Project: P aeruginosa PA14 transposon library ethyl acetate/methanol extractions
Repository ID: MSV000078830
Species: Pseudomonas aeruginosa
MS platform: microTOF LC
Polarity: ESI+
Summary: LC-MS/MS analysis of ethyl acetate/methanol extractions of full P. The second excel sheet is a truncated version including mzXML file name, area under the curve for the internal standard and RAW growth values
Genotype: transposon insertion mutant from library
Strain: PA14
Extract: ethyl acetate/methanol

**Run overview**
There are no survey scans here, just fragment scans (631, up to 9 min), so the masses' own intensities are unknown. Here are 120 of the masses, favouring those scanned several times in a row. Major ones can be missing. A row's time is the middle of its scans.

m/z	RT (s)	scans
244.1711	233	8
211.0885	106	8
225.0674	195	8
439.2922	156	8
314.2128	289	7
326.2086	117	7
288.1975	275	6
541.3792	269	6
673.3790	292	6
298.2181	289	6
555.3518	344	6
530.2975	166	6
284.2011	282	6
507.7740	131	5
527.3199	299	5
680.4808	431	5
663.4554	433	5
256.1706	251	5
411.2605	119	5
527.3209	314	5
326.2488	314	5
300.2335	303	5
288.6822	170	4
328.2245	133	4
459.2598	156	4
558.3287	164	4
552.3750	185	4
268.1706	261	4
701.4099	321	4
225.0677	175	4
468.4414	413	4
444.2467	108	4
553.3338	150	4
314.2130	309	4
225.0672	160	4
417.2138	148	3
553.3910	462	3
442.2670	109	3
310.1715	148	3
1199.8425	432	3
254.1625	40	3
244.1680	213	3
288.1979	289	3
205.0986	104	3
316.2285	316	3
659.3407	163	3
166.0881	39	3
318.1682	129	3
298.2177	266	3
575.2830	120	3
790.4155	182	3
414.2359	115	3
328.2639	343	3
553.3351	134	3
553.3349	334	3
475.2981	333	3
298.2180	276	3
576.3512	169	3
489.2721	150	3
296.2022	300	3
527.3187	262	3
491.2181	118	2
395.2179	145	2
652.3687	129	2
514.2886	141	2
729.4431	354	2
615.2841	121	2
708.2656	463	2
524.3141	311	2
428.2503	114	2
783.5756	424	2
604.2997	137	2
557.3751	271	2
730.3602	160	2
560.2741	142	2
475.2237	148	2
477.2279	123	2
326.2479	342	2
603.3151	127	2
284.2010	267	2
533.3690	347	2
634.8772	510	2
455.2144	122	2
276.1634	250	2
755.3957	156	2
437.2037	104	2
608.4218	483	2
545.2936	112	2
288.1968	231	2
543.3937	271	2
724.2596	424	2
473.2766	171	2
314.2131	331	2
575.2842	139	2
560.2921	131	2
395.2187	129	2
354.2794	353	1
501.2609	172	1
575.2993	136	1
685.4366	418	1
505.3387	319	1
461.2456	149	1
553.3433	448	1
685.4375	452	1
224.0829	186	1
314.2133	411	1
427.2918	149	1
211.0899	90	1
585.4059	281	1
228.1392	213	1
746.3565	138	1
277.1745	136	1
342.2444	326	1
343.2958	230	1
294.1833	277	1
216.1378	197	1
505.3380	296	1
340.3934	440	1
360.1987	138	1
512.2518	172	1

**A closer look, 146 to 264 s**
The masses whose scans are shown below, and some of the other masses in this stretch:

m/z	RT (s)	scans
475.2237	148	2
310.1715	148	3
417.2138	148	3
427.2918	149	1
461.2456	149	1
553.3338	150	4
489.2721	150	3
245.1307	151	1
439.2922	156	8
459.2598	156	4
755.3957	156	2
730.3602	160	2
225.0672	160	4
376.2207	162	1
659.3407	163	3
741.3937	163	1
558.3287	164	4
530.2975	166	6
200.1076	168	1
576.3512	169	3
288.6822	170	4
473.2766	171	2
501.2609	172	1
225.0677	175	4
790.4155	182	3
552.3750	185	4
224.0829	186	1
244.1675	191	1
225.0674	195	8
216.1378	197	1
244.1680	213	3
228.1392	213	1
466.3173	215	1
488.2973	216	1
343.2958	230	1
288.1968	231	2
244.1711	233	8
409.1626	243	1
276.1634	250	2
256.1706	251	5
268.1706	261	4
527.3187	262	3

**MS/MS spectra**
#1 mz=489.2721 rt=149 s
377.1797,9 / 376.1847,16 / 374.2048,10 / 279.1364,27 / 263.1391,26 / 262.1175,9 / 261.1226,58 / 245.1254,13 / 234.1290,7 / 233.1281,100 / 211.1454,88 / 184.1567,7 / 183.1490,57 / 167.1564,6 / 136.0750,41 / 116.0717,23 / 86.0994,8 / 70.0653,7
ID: Ion C25H37N4O6+, likely [M+H]+ of C25H36N4O6; structure open. This scan alone may not settle the call. (p = 0.73).
Possible structures for C25H36N4O6 [M+H]+ (probability):
CC(C)CC(N)C(=O)N1CCCC1C(=O)NC(Cc1ccc(O)cc1)C(=O)N1CCCC1C(=O)O 24%
CCC(C)C(N)C(=O)N1CCCC1C(=O)NC(Cc1ccc(O)cc1)C(=O)N1CCCC1C(=O)O (in silico) 4%
something else 72%
Annotated peaks:
377.1797: C18H25N4O5+
376.1847: C19H26N3O5+
374.2048: C20H28N3O4+
263.1391: C14H19N2O3+
262.1175: C13H16N3O3+
245.1254: C9H17N4O4+
233.1281: C13H17N2O2+
211.1454: C11H19N2O2+
183.1490: C10H19N2O+
136.0750: C8H10NO+
116.0717: C5H10NO2+
70.0653: C4H8N+

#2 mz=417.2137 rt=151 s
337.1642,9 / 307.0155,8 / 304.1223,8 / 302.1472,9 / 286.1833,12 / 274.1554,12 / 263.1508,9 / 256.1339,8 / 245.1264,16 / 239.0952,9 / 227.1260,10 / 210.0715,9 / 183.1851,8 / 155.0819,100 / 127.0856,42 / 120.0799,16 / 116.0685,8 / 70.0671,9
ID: Best ion formula, uncertain: C21H29N4O5+. This scan alone may not settle the call. (p = 0.76).
Possible structures for C21H28N4O5 [M+H]+ (probability):
NC(Cc1ccccc1)C(=O)N1CCCC1C(=O)NCC(=O)N1CCCC1C(=O)O 23%
NCC(=O)N1CCCC1C(=O)NC(Cc1ccccc1)C(=O)N1CCCC1C(=O)O (in silico) 5%
something else 72%
Annotated peaks:
337.1642: C19H21N4O2+
302.1472: C16H20N3O3+
286.1833: C18H24NO2+
274.1554: C15H20N3O2+
263.1508: C13H19N4O2+
256.1339: C16H18NO2+
239.0952: C13H11N4O+
227.1260: C12H19O4+
183.1851: C11H23N2+
155.0819: C7H11N2O2+
127.0856: C6H11N2O+
120.0799: C8H10N+

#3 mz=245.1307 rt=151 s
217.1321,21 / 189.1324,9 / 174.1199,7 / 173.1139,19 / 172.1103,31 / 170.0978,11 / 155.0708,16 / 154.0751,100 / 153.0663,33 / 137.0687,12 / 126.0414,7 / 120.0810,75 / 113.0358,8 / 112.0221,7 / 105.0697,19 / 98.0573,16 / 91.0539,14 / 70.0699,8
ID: [M+H]+ of C14H16N2O2; probably cyclo(L-Phe-D-Pro), O=C1NC(Cc2ccccc2)C(=O)N2CCCC12 or a near isomer. (p = 0.81).
Annotated peaks:
217.1321: C13H17N2O+ loss of CO
172.1103: C12H14N+ loss of C2H3NO2
170.0978: C12H12N+ loss of C2H5NO2
153.0663: C7H9N2O2+ loss of C7H8
120.0810: C8H10N+
113.0358: C4H5N2O2+
105.0697: C8H9+
91.0539: C7H7+

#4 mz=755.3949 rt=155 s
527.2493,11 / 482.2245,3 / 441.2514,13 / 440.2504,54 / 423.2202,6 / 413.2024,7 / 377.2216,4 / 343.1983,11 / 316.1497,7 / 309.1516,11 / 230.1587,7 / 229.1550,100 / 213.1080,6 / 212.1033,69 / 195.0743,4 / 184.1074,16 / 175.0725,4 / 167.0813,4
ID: Ion C33H55N8O12+, likely [M+H]+ of C33H54N8O12; structure open. (p = 0.89).
Annotated peaks:
229.1550: C11H21N2O3+
212.1033: C9H14N3O3+
184.1074: C8H14N3O2+
167.0813: C8H11N2O2+

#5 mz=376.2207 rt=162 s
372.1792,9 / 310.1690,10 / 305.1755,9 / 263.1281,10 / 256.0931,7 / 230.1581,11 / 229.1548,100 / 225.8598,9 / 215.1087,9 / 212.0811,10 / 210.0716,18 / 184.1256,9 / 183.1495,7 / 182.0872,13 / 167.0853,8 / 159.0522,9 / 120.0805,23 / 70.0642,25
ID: Best ion formula, uncertain: C20H30N3O4+. (p = 0.58).
Possible structures for C20H29N3O4 [M+H]+ (probability):
Phe-Pro-Ile, CCC(C)C(NC(=O)C1CCCN1C(=O)C(N)Cc1ccccc1)C(=O)O 33%
CC(C)C(NC(=O)C1CCN(C(=O)C(N)Cc2ccccc2)CC1)C(=O)O 8%
something else 59%
Annotated peaks:
305.1755: C18H25O4+ loss of C2H5N3
263.1281: C15H19O4+
229.1548: C11H21N2O3+
215.1087: C14H15O2+
183.1495: C10H19N2O+
167.0853: C13H11+
120.0805: C8H10N+
70.0642: C4H8N+

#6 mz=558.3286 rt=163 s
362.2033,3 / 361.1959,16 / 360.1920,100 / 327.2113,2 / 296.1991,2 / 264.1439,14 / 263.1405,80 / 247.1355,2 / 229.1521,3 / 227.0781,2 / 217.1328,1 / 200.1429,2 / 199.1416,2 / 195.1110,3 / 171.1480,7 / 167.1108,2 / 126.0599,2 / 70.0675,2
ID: [M+H]+ of C29H43N5O6; probably CC(C)C(N)C(=O)NC(C(=O)N1CCCC1C(=O)N1CCCC1C(=O)NC(Cc1ccccc1)C(=O)O)C(C)C or a near isomer. (p = 0.78)

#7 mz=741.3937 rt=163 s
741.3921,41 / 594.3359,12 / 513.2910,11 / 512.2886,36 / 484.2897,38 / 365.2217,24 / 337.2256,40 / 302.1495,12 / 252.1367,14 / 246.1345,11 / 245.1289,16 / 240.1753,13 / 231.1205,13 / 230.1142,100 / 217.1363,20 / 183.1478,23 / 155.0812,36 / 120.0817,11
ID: Tentatively CCC(C)C(NC(=O)C1CCCN1C(=O)CNC(=O)C1CCCN1C(=O)C(N)Cc1ccccc1)C(=O)N1CCCC1C(=O)NC(CC(N)=O)C(=O)O or a related isomer (C36H52N8O9, [M+H]+). (p = 0.62).
Annotated peaks:
741.3921: C36H53N8O9+ (precursor)
155.0812: C7H11N2O2+
120.0817: C8H10N+

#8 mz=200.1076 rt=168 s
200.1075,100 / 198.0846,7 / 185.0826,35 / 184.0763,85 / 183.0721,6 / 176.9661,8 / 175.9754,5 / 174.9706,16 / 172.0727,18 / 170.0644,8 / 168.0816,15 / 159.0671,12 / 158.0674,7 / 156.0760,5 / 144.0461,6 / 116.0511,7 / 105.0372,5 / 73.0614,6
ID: Reads as calcium adduct ion (CaC9H20O2+). (p = 0.57)

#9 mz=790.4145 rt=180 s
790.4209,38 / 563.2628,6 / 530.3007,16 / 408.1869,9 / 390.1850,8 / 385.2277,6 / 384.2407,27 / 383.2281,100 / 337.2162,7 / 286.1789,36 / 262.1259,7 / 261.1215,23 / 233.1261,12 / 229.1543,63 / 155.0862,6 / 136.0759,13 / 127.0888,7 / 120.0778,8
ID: Tentatively CCC(C)C(NC(=O)C1CCCN1C(=O)CNC(=O)C1CCCN1C(=O)C(Cc1ccccc1)NC(=O)C1CCCN1C(=O)C(N)Cc1ccc(O)cc1)C(=O)O or a related isomer (C41H55N7O9, [M+H]+). (p = 0.58).
Annotated peaks:
790.4209: C41H56N7O9+ (precursor)
229.1543: C11H21N2O3+
155.0862: C12H11+
136.0759: C8H10NO+
120.0778: C3H10N3O2+

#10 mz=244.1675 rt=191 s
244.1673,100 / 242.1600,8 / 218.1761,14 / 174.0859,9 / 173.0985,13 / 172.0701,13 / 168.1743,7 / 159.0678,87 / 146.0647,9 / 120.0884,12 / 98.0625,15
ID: Tentatively HHQ, CCCCCCCc1cc(=O)c2ccccc2[nH]1 or a related isomer (C16H21NO, [M+H]+). (p = 0.55).
Possible structures for C16H21NO [M+H]+ (probability):
HHQ, CCCCCCCc1cc(=O)c2ccccc2[nH]1 44%
2-(5-methylhexyl)-1H-quinolin-4-one, CC(C)CCCCc1cc(=O)c2ccccc2[nH]1 4%
something else 52%

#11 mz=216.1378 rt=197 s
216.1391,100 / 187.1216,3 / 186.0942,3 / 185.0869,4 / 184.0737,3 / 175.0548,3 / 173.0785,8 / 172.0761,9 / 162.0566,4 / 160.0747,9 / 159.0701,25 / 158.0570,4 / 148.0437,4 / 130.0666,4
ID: Best ion formula, uncertain: C14H18NO+. This scan alone may not settle the call.

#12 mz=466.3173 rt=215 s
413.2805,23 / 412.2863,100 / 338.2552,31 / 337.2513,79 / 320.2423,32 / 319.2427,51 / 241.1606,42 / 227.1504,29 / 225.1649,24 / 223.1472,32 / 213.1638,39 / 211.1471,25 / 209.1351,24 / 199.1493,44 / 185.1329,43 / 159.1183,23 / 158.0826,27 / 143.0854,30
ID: [M+H]+ of C26H43NO6, probably glycocholic acid, CC(CCC(=O)NCC(=O)O)C1CCC2C3C(O)CC4CC(O)CCC4(C)C3CC(O)C12C. (p = 0.77).
Possible structures for C26H43NO6 [M+H]+ (probability):
glycocholic acid, CC(CCC(=O)NCC(=O)O)C1CCC2C3C(O)CC4CC(O)CCC4(C)C3CC(O)C12C 77%
CC(CCC(=O)NCC(=O)O)C1CCC2C3(O)CCC4CC(O)CCC4(C)C3CC(O)C12C 5%
something else 18%
Annotated peaks:
412.2863: C26H38NO3+ loss of 3 H2O
337.2513: C24H33O+
320.2423: C16H34NO5+
319.2427: C24H31+
241.1606: C17H21O+
225.1649: C17H21+
223.1472: C17H19+
213.1638: C16H21+
211.1471: C16H19+
199.1493: C15H19+
185.1329: C14H17+
159.1183: C12H15+
158.0826: C7H12NO3+ from *C(C)CCC(=O)NCC(=O)O
143.0854: C11H11+

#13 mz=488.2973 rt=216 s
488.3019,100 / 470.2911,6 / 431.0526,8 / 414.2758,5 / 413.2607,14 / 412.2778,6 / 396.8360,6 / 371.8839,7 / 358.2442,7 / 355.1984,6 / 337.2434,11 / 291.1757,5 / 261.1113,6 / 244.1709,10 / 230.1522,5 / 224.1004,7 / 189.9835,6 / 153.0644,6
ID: Appears at about the same time as scan 12, and the two masses fit one molecule, C26H43NO6, as [M+H]+ there and [M+Na]+ here. That would make the ion C26H43NNaO6+.
Annotated peaks:
488.3019: C26H43NNaO6+ (precursor)
470.2911: C26H41NNaO5+ loss of H2O
244.1709: C16H22NO+

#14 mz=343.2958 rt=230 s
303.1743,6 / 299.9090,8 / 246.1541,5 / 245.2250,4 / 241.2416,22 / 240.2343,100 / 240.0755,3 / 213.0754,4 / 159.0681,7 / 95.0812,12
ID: Best ion formula, uncertain: C19H39N2O3+. (p = 0.79).
Annotated peaks:
240.2343: C15H30NO+

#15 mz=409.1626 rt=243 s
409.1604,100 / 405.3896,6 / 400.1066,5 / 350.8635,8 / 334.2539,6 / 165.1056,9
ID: The ion is C22H26NaO6+. This ion alone may not settle the call.

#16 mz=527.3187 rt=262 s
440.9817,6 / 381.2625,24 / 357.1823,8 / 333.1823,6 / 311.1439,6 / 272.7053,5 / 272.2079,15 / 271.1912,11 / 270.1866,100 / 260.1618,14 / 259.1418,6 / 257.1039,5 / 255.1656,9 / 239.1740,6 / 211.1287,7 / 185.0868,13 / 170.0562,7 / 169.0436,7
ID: Best ion formula, uncertain: C26H48NaO9+. Some main peaks are unassigned, so the spectrum may be mixed.

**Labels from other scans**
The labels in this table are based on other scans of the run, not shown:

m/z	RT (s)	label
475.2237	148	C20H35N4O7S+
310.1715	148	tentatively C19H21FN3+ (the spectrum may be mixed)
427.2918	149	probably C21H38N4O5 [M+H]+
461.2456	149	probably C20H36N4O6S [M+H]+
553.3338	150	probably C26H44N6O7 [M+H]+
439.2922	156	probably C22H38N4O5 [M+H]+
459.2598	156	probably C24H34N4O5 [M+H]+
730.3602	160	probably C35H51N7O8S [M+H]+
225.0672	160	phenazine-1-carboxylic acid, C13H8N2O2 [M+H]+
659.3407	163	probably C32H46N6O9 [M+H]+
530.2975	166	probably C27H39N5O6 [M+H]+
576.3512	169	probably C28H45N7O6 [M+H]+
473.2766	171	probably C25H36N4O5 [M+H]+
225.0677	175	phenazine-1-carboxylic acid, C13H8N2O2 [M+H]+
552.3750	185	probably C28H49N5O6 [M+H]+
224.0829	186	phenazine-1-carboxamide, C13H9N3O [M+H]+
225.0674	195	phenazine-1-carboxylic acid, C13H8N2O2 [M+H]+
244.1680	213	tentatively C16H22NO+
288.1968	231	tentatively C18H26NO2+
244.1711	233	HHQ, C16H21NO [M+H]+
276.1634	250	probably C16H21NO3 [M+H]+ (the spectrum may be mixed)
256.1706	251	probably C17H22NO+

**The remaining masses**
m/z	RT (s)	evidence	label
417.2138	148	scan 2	tentatively C21H29N4O5+
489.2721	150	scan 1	probably C25H36N4O6 [M+H]+
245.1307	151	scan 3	likely cyclo(L-Phe-D-Pro) or an isomer, C14H16N2O2 [M+H]+
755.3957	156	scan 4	probably C33H54N8O12 [M+H]+
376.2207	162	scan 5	tentatively C20H30N3O4+
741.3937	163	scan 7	tentatively CCC(C)C(NC(=O)C1CCCN1C(=O)CNC(=O)C1CCCN1C(=O)C(N)Cc1ccccc1)C(=O)N1CCCC1C(=O)NC(CC(N)=O)C(=O)O or an isomer, C36H52N8O9 [M+H]+
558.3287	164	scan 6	likely CC(C)C(N)C(=O)NC(C(=O)N1CCCC1C(=O)N1CCCC1C(=O)NC(Cc1ccccc1)C(=O)O)C(C)C or an isomer, C29H43N5O6 [M+H]+
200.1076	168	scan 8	probably a calcium adduct ion
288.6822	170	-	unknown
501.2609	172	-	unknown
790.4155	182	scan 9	tentatively CCC(C)C(NC(=O)C1CCCN1C(=O)CNC(=O)C1CCCN1C(=O)C(Cc1ccccc1)NC(=O)C1CCCN1C(=O)C(N)Cc1ccc(O)cc1)C(=O)O or an isomer, C41H55N7O9 [M+H]+
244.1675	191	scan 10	tentatively HHQ or an isomer, C16H21NO [M+H]+
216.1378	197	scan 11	tentatively C14H18NO+
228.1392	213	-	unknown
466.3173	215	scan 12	likely glycocholic acid, C26H43NO6 [M+H]+
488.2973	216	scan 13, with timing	probably [M+Na]+ of the molecule that gives 466.3173 (likely glycocholic acid)
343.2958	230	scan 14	tentatively C19H39N2O3+
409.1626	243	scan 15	probably C22H26NaO6+
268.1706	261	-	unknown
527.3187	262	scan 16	tentatively C26H48NaO9+ (the spectrum may be mixed)

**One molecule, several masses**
- At 215 s, 2 masses probably come from one molecule, likely glycocholic acid (C26H43NO6): 466.3173 [M+H]+ and 488.2973 [M+Na]+.